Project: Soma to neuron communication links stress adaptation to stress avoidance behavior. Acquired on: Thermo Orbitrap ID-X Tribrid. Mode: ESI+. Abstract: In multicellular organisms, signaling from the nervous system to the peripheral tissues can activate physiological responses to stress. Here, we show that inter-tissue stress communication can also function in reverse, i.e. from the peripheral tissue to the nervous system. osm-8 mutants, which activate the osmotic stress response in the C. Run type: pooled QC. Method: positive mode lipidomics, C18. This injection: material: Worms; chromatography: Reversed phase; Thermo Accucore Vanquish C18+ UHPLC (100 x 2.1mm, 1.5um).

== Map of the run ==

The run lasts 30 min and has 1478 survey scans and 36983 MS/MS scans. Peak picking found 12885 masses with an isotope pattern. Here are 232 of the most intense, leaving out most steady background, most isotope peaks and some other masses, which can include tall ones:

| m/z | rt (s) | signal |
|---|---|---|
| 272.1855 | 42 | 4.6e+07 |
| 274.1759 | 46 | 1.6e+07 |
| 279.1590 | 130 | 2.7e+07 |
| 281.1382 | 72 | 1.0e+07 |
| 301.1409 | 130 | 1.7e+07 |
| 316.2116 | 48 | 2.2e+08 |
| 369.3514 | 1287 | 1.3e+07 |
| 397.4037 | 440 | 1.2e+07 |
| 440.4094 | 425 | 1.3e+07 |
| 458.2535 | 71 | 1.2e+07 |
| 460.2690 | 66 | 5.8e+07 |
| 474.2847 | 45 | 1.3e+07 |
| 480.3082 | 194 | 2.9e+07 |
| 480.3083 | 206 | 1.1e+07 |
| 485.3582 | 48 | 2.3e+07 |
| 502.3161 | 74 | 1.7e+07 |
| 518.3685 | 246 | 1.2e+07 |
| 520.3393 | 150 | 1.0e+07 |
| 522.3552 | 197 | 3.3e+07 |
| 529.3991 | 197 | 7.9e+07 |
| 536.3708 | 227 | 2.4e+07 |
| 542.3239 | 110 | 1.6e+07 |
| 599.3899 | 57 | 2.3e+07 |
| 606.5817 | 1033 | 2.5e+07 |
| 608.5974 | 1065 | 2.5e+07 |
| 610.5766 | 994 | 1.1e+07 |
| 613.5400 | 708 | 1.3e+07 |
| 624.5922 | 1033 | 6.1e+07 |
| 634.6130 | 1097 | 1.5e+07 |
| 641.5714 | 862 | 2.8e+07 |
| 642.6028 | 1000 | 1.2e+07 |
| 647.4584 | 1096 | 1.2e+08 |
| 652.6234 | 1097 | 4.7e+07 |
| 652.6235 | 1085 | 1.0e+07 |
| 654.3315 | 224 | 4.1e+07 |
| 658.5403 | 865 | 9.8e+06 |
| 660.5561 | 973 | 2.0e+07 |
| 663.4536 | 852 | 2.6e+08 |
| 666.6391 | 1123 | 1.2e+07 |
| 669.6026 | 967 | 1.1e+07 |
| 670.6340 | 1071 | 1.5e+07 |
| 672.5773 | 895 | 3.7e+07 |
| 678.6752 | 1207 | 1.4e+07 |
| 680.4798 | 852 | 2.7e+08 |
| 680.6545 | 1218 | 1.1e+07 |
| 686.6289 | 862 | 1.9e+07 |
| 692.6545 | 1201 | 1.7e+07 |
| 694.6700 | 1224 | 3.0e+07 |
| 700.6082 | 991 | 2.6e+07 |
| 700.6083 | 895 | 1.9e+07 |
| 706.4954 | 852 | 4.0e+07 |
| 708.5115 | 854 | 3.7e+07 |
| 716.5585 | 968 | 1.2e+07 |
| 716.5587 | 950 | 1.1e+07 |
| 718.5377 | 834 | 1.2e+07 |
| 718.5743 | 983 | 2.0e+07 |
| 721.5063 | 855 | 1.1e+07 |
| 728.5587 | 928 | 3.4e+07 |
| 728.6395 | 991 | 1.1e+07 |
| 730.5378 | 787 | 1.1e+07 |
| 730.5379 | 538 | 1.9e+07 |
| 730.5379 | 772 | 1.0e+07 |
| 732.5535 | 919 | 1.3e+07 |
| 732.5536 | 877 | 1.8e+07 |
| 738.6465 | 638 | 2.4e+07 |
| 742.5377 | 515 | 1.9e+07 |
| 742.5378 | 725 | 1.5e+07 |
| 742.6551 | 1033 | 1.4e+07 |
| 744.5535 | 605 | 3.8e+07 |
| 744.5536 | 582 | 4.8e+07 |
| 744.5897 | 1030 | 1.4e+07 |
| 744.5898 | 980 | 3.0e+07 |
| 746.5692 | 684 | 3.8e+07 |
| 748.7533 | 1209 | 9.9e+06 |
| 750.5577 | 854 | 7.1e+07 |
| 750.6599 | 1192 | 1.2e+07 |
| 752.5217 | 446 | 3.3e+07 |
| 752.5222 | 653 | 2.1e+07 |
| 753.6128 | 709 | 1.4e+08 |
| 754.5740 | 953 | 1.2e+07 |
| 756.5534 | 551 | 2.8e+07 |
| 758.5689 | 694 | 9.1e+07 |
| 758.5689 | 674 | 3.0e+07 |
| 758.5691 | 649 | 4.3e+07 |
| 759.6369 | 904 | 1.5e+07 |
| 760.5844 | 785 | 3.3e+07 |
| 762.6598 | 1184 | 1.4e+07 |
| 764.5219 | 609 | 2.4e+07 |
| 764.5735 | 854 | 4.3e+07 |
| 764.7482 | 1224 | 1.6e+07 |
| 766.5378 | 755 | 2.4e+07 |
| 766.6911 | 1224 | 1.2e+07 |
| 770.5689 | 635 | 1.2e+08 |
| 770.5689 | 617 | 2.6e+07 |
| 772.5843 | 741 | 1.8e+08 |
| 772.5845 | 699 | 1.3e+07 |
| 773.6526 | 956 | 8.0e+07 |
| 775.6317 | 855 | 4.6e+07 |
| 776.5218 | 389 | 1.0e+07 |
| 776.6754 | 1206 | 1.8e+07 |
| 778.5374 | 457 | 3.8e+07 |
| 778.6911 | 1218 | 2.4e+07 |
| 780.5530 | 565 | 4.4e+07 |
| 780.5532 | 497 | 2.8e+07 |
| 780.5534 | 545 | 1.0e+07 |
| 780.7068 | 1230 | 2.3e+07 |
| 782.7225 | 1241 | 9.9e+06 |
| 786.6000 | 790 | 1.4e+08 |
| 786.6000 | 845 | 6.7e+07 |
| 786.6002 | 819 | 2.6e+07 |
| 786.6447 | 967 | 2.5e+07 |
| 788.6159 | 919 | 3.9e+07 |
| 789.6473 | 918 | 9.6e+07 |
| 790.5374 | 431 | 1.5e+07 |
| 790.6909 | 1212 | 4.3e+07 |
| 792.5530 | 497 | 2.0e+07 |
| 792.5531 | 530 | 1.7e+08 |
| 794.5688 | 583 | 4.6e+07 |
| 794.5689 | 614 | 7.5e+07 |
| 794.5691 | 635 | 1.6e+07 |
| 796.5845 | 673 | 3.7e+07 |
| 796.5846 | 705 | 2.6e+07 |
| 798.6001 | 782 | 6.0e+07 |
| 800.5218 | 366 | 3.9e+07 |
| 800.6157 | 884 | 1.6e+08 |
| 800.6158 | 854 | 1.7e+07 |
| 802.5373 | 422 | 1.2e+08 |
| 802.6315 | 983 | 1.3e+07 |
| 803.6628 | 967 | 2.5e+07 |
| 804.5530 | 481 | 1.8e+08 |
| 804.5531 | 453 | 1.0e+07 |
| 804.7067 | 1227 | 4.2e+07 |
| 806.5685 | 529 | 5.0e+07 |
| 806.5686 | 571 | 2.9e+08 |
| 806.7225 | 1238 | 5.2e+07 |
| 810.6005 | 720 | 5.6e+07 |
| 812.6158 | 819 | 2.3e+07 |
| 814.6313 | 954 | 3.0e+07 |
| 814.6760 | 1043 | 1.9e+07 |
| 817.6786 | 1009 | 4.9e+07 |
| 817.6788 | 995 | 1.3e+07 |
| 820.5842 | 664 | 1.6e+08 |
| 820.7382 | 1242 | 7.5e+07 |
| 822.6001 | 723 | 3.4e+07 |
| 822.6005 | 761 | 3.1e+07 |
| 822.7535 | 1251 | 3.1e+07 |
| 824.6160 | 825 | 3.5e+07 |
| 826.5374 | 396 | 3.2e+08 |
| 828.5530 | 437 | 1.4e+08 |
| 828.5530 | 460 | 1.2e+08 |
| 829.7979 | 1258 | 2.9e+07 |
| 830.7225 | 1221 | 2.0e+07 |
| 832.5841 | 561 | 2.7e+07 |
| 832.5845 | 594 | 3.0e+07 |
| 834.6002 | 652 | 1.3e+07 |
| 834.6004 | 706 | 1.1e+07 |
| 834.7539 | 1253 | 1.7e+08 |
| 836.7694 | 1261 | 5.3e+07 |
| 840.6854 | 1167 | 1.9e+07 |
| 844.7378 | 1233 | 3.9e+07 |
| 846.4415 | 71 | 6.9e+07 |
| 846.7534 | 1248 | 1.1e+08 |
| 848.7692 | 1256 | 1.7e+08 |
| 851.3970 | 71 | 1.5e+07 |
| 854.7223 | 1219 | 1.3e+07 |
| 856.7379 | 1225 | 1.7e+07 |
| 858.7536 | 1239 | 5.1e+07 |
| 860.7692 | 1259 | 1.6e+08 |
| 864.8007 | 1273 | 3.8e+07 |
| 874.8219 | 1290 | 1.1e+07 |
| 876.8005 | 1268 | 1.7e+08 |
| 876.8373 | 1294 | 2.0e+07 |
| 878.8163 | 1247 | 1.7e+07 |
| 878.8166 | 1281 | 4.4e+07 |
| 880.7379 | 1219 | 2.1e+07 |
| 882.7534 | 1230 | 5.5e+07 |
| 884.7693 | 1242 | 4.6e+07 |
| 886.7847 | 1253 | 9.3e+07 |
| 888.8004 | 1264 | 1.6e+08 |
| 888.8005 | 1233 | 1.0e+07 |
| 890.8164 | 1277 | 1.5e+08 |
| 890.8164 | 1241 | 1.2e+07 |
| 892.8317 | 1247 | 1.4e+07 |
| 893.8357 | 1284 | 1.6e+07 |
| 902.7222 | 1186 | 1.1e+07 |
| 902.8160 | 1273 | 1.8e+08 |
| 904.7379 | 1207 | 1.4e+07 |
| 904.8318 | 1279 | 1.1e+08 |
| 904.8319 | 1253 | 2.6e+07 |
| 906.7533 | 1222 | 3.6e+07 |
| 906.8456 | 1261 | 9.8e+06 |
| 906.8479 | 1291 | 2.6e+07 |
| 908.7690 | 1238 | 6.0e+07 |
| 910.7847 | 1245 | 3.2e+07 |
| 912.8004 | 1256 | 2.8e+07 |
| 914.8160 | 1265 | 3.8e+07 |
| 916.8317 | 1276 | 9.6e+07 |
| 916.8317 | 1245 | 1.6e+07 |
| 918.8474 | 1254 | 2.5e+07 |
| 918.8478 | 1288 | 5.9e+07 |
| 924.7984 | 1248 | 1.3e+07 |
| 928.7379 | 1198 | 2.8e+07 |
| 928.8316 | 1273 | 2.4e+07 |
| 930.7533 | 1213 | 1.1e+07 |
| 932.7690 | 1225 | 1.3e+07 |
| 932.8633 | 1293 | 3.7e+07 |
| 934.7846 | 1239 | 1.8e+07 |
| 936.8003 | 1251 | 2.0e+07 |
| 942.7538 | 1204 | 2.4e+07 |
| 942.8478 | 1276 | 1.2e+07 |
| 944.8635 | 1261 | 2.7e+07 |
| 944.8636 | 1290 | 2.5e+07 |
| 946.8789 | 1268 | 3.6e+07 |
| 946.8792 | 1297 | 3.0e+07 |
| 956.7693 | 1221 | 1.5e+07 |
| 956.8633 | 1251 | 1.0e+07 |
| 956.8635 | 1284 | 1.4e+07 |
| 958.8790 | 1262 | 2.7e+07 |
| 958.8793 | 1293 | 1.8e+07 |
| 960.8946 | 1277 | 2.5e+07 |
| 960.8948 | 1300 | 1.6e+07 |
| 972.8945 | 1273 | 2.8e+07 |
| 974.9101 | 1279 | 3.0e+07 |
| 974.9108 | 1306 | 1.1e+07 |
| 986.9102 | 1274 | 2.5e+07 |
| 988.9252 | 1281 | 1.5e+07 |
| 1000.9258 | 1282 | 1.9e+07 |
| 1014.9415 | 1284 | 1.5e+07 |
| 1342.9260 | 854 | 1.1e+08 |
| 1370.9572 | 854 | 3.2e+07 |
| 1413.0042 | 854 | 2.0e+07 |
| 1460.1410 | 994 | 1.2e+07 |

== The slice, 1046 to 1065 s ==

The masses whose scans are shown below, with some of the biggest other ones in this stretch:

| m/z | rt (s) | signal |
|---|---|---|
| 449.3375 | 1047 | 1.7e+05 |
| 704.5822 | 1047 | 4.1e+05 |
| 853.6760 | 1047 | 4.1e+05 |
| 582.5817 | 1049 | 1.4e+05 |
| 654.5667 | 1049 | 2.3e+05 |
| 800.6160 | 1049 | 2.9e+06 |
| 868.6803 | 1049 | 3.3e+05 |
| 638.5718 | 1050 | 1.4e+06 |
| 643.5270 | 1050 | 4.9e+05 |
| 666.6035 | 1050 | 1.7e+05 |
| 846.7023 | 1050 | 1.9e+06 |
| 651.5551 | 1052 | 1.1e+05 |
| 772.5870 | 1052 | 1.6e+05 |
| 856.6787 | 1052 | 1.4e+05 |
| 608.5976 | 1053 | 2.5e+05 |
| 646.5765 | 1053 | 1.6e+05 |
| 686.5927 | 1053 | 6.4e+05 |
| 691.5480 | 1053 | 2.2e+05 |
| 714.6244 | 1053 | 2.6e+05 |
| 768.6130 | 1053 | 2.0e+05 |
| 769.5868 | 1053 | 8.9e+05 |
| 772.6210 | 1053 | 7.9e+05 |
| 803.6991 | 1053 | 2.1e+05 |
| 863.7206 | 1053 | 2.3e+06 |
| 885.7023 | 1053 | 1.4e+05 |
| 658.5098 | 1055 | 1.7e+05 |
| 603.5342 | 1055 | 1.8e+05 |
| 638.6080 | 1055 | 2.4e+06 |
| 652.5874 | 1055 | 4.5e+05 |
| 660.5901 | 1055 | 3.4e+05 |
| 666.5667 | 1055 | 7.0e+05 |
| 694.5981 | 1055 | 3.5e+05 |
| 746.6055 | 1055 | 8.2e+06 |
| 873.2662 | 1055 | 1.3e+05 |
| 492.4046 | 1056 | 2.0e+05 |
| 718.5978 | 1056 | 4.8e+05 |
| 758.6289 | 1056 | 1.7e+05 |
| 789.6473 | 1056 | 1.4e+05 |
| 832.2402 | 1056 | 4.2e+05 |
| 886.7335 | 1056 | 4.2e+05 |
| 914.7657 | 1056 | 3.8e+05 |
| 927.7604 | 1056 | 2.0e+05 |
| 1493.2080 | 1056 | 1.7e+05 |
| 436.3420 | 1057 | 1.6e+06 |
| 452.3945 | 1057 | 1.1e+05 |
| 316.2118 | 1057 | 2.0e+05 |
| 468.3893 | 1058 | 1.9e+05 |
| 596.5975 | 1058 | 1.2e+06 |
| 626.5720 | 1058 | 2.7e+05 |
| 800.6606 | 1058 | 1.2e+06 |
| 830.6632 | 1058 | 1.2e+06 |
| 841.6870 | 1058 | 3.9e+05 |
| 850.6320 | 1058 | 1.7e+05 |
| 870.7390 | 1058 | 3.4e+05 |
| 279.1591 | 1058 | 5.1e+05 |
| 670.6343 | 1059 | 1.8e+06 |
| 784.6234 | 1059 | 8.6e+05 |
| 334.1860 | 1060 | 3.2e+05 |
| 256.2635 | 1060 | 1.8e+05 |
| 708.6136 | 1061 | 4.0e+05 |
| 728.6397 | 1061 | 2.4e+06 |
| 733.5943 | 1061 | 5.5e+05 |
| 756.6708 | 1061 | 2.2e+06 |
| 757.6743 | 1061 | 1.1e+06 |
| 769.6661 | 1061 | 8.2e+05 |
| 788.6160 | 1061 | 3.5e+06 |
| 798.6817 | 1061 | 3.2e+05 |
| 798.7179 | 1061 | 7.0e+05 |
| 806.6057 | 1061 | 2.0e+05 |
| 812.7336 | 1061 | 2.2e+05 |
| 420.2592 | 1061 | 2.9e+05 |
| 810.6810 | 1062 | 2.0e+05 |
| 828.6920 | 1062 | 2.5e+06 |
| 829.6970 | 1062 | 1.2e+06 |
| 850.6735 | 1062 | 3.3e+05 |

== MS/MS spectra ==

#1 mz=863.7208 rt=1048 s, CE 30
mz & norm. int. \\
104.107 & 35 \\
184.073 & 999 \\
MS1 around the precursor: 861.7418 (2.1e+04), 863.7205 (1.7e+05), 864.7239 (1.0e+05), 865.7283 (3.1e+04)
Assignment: Best ion formula, uncertain: C48H100N2O8P+. Estimated probability 0.66.
Peak assignments:
  184.073 C5H15NO4P+

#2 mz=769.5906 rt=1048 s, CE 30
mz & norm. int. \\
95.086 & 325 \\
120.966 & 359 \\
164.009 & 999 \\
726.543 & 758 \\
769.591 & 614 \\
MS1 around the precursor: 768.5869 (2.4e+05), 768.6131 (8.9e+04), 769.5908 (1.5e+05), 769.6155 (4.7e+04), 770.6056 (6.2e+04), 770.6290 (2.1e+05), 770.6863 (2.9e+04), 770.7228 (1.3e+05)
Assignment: Probably PE O-37:1, C42H84NO7P, as [M+Na]+. The selected precursor is its M+1 isotope peak. Estimated probability 0.82.

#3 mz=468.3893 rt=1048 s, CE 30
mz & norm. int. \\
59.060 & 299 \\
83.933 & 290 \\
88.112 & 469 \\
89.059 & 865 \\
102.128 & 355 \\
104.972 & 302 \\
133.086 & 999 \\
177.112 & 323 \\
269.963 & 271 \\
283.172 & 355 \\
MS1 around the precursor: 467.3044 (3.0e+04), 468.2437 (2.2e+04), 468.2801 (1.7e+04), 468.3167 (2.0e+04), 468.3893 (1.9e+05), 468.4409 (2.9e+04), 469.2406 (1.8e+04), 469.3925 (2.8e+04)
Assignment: Best ion formula, uncertain: C24H54NO7+. Estimated probability 0.55.

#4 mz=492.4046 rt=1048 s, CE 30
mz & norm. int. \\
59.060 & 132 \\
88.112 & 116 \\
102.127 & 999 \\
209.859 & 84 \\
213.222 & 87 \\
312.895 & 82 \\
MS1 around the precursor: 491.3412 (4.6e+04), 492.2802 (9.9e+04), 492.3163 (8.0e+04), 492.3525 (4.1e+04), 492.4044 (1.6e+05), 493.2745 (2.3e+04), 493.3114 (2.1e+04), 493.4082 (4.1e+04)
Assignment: Best ion formula, uncertain: C30H54NO4+. Estimated probability 0.65. The spectrum may be mixed.
Peak assignments:
  102.127 C6H16N+
  88.112 C5H14N+

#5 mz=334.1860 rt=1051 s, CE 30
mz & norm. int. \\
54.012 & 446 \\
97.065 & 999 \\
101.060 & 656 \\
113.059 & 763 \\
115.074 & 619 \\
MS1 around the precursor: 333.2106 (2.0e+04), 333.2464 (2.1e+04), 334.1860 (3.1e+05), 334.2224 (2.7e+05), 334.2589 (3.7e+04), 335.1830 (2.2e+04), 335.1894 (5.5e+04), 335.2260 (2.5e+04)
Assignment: Best ion formula, uncertain: C15H28NO7+. Estimated probability 0.75. The spectrum may be mixed.
Peak assignments:
  115.074 C6H11O2+
  113.059 C6H9O2+
  101.060 C5H9O2+
  97.065 C6H9O+

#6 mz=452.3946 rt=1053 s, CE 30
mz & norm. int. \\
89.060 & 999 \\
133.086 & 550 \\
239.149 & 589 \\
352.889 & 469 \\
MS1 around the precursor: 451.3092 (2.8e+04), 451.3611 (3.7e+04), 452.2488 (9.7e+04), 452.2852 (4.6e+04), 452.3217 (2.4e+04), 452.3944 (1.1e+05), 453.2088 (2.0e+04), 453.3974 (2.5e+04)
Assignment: Best ion formula, uncertain: C24H54NO6+. Estimated probability 0.62. The spectrum may be mixed.
Candidates for C24H50O6 [M+NH4]+, with the chance of each:
  CCCCCCCCCCCCCCOCCOCCOCCOCCOCCO, p=0.18
  other, p=0.82
Peak assignments:
  239.149 C10H23O6+

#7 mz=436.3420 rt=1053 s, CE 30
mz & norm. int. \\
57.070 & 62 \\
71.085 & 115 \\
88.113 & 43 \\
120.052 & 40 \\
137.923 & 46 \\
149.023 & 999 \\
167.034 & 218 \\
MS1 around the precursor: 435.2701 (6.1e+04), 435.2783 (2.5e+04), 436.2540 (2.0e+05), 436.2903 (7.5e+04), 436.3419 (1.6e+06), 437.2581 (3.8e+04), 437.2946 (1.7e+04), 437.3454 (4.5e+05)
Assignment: Likely formula C26H42O4 ([M+NH4]+, ion C26H46NO4+). Estimated probability 0.93. Class: Benzene and substituted derivatives.
Candidates for C26H42O4 [M+NH4]+, with the chance of each:
  Dinonyl phthalate, CCCCCCCCCOC(=O)c1ccccc1C(=O)OCCCCCCCCC, p=0.11
  Octyl decyl phthalate, CCCCCCCCCCOC(=O)c1ccccc1C(=O)OCCCCCCCC, p=0.05
  1-O-heptyl 2-O-undecyl benzene-1,2-dicarboxylate, CCCCCCCCCCCOC(=O)c1ccccc1C(=O)OCCCCCCC, p=0.04
  bis(2-ethylheptyl) benzene-1,2-dicarboxylate, CCCCCC(CC)COC(=O)c1ccccc1C(=O)OCC(CC)CCCCC, p=0.03
  other, p=0.77
Peak assignments:
  167.034 C8H7O4+
  149.023 C8H5O3+
  71.085 C5H11+
  57.070 C4H9+

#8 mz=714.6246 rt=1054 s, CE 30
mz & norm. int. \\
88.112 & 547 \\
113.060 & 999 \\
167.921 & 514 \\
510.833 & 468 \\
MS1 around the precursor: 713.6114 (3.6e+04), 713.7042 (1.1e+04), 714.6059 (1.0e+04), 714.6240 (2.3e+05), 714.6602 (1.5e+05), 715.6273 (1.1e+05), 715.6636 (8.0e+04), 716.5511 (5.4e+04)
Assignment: Best ion formula, uncertain: C42H84NO7+. This scan alone may not settle the call. Estimated probability 0.73.
Peak assignments:
  113.060 C6H9O2+

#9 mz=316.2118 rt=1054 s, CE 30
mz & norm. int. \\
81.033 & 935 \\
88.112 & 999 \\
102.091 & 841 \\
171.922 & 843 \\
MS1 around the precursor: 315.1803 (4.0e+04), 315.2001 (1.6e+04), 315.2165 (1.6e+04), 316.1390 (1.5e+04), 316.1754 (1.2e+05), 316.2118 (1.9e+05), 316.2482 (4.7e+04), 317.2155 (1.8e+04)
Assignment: Best ion formula, uncertain: C16H30NO5+. Estimated probability 0.89. The spectrum may be mixed.
Peak assignments:
  102.091 C5H12NO+
  88.112 C5H14N+
  81.033 C5H5O+

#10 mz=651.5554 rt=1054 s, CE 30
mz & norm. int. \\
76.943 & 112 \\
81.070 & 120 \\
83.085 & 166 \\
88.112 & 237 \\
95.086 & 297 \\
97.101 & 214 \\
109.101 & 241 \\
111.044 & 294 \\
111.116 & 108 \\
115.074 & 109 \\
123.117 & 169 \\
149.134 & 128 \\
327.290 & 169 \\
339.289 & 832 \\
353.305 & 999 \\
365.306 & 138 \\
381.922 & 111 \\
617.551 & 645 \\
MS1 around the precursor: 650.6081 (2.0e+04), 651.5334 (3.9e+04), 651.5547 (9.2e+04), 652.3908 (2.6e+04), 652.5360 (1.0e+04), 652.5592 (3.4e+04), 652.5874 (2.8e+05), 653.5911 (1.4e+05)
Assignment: Composition C40H75O6+; not identified further. This scan alone may not settle the call. Estimated probability 0.94.
Peak assignments:
  353.305 C22H41O3+
  339.289 C21H39O3+
  123.117 C9H15+
  115.074 C6H11O2+
  111.116 C8H15+
  111.044 C6H7O2+
  109.101 C8H13+
  97.101 C7H13+
  95.086 C7H11+
  83.085 C6H11+
  81.070 C6H9+

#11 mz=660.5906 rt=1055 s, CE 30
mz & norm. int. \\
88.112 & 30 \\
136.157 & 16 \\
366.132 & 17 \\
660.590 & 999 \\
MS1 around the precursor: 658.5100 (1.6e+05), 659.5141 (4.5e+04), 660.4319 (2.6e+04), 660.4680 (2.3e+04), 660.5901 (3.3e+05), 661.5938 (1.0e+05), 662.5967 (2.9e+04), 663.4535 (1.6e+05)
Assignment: Composition C40H79NNaO4+; not identified further. Another ion of the same compound would help confirm this.

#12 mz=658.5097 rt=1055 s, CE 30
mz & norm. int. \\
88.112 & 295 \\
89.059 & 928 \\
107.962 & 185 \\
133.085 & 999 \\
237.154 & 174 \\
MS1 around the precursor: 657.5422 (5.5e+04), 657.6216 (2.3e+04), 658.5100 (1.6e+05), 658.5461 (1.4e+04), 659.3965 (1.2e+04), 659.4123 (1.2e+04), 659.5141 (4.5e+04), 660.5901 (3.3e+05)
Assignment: Best ion formula, uncertain: C33H72NO11+. Estimated probability 0.72.
Peak assignments:
  133.085 C6H13O3+
  89.059 C4H9O2+

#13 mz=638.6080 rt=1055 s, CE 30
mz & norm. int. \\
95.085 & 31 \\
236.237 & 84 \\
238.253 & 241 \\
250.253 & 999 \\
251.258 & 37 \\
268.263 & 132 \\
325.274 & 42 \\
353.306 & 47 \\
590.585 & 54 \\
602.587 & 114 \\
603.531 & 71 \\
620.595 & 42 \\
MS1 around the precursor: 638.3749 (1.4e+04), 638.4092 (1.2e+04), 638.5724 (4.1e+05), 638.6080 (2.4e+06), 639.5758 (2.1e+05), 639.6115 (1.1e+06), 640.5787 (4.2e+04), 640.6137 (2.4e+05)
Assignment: Probably Cer 40:1;O3, C40H79NO4, as [M+H]+. Estimated probability 0.87.
Peak assignments:
  620.595 C40H78NO3+
  602.587 C40H76NO2+
  590.585 C39H76NO2+
  268.263 C17H34NO+
  250.253 C17H32N+
  238.253 C16H32N+
  236.237 C16H30N+

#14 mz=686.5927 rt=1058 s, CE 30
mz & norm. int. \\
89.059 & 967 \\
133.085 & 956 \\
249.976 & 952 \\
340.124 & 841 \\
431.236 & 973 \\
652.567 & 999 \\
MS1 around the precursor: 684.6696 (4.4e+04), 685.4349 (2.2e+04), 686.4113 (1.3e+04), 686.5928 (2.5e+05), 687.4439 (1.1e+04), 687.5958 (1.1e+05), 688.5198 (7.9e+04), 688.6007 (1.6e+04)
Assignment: Composition C40H80NO7+; not identified further. This scan alone may not settle the call.

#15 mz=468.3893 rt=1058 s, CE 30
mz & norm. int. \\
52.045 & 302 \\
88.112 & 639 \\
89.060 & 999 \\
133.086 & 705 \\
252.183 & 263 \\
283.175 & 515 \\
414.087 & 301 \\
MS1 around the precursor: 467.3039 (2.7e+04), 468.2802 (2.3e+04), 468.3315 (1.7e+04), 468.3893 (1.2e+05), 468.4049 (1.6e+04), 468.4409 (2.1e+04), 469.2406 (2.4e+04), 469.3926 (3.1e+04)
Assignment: Best ion formula, uncertain: C24H54NO7+. Estimated probability 0.52.
Peak assignments:
  283.175 C12H27O7+

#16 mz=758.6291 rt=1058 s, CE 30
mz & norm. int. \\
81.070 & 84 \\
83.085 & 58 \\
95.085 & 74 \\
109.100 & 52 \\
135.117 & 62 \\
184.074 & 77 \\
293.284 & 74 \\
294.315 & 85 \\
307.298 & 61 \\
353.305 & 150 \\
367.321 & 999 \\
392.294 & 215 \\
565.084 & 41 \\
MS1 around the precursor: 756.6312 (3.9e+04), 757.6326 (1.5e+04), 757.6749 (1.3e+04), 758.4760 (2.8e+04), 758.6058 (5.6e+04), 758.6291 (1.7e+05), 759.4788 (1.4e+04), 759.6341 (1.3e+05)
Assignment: Low-mass fragments fit 95.085 C7H11+, 83.085 C6H11+, 81.070 C6H9+.

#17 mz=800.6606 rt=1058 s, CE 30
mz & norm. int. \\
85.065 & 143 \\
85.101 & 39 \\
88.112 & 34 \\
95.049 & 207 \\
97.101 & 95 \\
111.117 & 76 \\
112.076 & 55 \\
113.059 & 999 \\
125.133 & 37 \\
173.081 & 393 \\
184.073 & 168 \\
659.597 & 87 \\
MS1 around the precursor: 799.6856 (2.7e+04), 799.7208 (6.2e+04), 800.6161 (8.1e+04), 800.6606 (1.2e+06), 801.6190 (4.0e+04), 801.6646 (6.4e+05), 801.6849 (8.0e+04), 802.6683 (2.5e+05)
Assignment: Low-mass fragments fit 173.081 C8H13O4+, 113.059 C6H9O2+, 112.076 C6H10NO+, 111.117 C8H15+, 97.101 C7H13+, 95.049 C6H7O+, 85.065 C5H9O+.

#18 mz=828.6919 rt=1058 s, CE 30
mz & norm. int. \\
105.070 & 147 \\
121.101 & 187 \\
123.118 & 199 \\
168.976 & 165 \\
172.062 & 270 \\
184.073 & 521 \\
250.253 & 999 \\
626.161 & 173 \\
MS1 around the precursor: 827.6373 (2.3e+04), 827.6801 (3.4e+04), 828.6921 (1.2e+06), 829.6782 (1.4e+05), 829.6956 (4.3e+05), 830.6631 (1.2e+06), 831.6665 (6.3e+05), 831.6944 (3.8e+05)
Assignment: Low-mass fragments fit 172.062 C8H6N5+, 121.101 C9H13+, 105.070 C8H9+.

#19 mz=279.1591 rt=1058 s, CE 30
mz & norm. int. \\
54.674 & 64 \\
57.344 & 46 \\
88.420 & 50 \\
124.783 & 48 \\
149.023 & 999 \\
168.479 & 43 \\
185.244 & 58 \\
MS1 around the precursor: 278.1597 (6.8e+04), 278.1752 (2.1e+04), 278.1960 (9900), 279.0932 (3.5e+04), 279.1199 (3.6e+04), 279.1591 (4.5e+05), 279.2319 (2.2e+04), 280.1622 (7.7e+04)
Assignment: Likely formula C16H22O4 ([M+H]+, ion C16H23O4+). Estimated probability 0.74. Class: Benzene and substituted derivatives. This scan alone may not settle the call.
Candidates for C16H22O4 [M+H]+, with the chance of each:
  Dibutyl phthalate, CCCCOC(=O)c1ccccc1C(=O)OCCCC, p=0.23
  Diisobutyl phthalate, CC(C)COC(=O)c1ccccc1C(=O)OCC(C)C, p=0.07
  Octyl hydrogen phthalate, CCCCCCCCOC(=O)c1ccccc1C(=O)O, p=0.06
  Butyl isobutyl phthalate, CCCCOC(=O)c1ccccc1C(=O)OCC(C)C, p=0.03
  other, p=0.61
Peak assignments:
  149.023 C8H5O3+

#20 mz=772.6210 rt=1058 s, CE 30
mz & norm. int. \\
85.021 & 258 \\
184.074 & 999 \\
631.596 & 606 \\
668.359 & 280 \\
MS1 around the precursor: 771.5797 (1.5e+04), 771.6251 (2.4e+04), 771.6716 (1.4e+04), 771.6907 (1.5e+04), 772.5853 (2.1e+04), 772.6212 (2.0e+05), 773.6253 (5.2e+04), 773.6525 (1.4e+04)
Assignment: Best ion formula, uncertain: C44H87NO7P+.

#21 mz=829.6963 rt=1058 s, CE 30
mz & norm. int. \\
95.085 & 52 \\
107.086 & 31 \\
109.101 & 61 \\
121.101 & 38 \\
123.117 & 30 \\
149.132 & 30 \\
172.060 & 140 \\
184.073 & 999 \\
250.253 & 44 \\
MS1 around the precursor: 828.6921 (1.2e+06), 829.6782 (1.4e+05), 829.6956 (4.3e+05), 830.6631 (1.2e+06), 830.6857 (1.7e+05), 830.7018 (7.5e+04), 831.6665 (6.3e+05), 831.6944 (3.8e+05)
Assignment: Low-mass fragments fit 172.060 C7H10NO4+, 109.101 C8H13+, 95.085 C7H11+.

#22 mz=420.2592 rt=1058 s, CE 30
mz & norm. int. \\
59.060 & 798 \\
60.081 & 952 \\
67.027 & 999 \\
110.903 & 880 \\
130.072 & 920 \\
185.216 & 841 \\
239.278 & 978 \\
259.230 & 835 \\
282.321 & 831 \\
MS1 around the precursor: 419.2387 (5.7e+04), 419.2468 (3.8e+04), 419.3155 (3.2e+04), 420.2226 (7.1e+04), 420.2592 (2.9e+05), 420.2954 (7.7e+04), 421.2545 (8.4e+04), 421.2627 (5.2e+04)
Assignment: Best ion formula, uncertain: C20H38NO8+. This scan alone may not settle the call. Some main peaks are unassigned, so the spectrum may be mixed.

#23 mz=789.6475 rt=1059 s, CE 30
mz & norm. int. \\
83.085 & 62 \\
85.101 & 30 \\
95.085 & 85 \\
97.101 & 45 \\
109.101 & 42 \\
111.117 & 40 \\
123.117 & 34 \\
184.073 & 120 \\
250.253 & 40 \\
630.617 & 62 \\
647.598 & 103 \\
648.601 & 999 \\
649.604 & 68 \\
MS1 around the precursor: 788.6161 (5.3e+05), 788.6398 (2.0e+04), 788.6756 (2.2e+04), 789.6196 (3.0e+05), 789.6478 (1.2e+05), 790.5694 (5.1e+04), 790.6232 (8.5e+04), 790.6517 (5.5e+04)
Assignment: Best ion formula, uncertain: C44H90N2O7P+. The spectrum may be mixed.

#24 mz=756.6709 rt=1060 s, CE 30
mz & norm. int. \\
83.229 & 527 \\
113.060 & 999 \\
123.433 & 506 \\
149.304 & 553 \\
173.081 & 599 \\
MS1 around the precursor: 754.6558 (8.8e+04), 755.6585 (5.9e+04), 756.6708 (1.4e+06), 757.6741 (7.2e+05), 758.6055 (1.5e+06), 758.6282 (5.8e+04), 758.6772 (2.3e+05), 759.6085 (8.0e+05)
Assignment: Best ion formula, uncertain: C45H90NO7+. This scan alone may not settle the call. Estimated probability 0.69.
Peak assignments:
  173.081 C8H13O4+
  113.060 C6H9O2+

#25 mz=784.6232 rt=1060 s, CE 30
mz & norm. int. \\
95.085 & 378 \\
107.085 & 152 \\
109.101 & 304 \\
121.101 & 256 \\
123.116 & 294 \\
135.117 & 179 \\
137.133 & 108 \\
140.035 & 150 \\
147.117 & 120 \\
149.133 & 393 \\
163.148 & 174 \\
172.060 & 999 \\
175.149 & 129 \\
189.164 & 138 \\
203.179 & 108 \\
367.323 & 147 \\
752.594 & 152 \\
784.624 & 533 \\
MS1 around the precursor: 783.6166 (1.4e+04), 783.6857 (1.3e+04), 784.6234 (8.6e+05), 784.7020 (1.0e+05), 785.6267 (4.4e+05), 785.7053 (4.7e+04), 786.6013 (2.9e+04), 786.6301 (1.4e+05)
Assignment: Low-mass fragments fit 172.060 C7H10NO4+, 163.148 C12H19+, 149.133 C11H17+, 147.117 C11H15+, 137.133 C10H17+, 135.117 C10H15+, 123.116 C9H15+, 121.101 C9H13+, 109.101 C8H13+, 107.085 C8H11+, 95.085 C7H11+.

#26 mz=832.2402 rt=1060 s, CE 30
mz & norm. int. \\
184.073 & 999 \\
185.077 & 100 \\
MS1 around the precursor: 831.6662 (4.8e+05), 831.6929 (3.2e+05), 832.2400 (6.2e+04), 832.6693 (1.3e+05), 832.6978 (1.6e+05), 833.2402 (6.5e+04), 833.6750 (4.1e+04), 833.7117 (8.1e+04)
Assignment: Reads as siloxane background ion. This scan alone may not settle the call. Estimated probability 0.93. The spectrum may be mixed.

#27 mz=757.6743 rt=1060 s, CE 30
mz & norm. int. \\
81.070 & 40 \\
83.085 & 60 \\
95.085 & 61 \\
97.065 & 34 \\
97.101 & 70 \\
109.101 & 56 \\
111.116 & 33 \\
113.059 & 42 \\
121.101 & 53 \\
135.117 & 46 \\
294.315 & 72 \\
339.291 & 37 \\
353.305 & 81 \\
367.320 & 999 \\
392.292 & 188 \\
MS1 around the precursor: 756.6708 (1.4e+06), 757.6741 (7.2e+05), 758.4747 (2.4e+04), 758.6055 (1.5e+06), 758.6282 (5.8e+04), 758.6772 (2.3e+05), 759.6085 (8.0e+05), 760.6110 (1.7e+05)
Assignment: Best ion formula, uncertain: C45H90NO7+. The selected precursor is its M+1 isotope peak. Estimated probability 0.69.

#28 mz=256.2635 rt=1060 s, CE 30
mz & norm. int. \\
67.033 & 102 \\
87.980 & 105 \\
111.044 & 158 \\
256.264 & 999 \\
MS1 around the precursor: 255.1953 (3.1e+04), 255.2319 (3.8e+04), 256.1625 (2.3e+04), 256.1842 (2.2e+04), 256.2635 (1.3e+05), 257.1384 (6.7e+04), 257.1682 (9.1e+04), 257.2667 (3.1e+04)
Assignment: Best ion formula, uncertain: C16H34NO+. Possibly formed in the source.

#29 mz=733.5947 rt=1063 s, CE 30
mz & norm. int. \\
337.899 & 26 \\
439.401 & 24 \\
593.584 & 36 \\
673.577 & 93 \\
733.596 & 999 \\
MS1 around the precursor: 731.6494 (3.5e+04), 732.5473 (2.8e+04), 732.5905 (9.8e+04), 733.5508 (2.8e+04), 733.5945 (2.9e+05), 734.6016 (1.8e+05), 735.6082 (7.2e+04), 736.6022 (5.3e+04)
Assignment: Best ion formula, uncertain: C43H82NaO7+. Another ion of the same compound would help confirm this. Estimated probability 0.79.
Peak assignments:
  733.596 precursor
  673.577 C43H77O5+
  593.584 C39H77O3+

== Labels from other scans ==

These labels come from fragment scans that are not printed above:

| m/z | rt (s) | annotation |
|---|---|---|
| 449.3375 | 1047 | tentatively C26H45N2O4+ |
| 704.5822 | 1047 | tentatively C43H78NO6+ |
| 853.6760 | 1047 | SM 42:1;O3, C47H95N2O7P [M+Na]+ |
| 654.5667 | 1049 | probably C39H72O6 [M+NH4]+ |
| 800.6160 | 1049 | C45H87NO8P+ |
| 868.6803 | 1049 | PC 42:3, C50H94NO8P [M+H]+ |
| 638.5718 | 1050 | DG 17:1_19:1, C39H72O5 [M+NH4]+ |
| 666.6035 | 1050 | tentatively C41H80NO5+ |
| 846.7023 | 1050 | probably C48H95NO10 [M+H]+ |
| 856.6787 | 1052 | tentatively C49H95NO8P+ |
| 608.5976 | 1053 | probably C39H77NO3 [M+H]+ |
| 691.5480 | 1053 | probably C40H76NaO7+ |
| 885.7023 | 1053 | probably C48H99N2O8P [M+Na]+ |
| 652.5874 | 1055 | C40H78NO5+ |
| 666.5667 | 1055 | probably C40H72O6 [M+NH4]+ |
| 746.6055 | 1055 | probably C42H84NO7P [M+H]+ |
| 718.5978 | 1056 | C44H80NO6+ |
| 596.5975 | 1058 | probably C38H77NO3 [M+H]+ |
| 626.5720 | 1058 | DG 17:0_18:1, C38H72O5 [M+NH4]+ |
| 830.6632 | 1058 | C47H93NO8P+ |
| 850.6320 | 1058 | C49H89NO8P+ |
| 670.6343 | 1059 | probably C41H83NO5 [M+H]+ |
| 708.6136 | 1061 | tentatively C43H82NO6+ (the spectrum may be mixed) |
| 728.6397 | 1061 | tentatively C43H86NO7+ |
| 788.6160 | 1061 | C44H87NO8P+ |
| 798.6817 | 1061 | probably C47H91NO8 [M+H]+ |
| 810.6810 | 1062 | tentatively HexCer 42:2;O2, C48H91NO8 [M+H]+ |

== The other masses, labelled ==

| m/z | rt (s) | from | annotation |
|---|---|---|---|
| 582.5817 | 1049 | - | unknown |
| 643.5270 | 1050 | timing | probably [M+Na]+ of the molecule that gives 638.5718 (DG 17:1_19:1) |
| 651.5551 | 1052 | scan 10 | probably C40H75O6+ |
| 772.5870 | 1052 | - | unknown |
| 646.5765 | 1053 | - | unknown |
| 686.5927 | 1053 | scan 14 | probably C40H80NO7+ |
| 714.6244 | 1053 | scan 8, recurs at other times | tentatively C42H84NO7+ (perhaps background, or a peak's tail) |
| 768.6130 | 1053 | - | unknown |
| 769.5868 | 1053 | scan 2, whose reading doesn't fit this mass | unknown |
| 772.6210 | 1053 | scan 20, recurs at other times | tentatively C44H87NO7P+ (perhaps background, or a peak's tail) |
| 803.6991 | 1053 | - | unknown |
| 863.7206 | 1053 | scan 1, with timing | probably [M+H]+ of the molecule that gives 885.7023 (C48H99N2O8P) |
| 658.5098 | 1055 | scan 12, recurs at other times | tentatively C33H72NO11+ (perhaps background, or a peak's tail) |
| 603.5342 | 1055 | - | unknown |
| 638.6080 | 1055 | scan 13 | likely Cer 40:1;O3, C40H79NO4 [M+H]+ |
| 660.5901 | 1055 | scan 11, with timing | probably [M+Na]+ of the molecule that gives 638.6080 (likely Cer 40:1;O3) |
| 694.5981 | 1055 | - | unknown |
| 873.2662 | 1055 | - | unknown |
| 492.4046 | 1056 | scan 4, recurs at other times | tentatively C30H54NO4+ (the spectrum may be mixed) (perhaps background, or a peak's tail) |
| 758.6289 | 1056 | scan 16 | unknown |
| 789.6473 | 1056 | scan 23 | tentatively C44H90N2O7P+ (the spectrum may be mixed) |
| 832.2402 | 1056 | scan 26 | probably a siloxane background ion |
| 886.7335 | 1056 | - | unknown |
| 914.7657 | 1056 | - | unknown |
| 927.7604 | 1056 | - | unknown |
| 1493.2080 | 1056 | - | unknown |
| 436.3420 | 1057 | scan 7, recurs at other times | probably C26H42O4 [M+NH4]+ (perhaps background, or a peak's tail) |
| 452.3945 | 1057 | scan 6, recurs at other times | tentatively C24H54NO6+ (the spectrum may be mixed) (perhaps background, or a peak's tail) |
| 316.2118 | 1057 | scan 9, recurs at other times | tentatively C16H30NO5+ (the spectrum may be mixed) (perhaps background, or a peak's tail) |
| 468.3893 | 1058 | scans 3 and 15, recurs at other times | tentatively C24H54NO7+ (perhaps background, or a peak's tail) |
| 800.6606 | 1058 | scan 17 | unknown |
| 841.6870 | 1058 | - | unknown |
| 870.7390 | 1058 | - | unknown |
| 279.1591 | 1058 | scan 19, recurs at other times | probably C16H22O4 [M+H]+ (perhaps background, or a peak's tail) |
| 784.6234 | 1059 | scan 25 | unknown |
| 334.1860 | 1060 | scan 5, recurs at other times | tentatively C15H28NO7+ (the spectrum may be mixed) (perhaps background, or a peak's tail) |
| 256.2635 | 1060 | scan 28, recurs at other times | tentatively C16H34NO+ (perhaps background, or a peak's tail) |
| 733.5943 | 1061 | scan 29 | tentatively C43H82NaO7+ |
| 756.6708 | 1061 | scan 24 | tentatively C45H90NO7+ |
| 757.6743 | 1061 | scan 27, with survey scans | probably an isotope peak of 756.6708 |
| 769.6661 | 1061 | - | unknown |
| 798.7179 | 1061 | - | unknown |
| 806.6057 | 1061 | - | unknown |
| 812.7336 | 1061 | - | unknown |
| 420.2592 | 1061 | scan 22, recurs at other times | tentatively C20H38NO8+ (the spectrum may be mixed) (perhaps background, or a peak's tail) |
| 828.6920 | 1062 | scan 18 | unknown |
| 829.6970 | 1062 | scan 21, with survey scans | probably an isotope peak of 828.6920 |
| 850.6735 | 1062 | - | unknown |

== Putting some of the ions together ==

- At 1050 s, 2 masses probably come from one molecule, DG 17:1_19:1 (C39H72O5): 638.5718 [M+NH4]+ and 643.5270 [M+Na]+.
- At 1053 s, 2 masses probably come from one molecule, C48H99N2O8P: 885.7023 [M+Na]+ and 863.7206 [M+H]+.
- At 1055 s, 2 masses probably come from one molecule, likely Cer 40:1;O3 (C40H79NO4): 638.6080 [M+H]+ and 660.5901 [M+Na]+.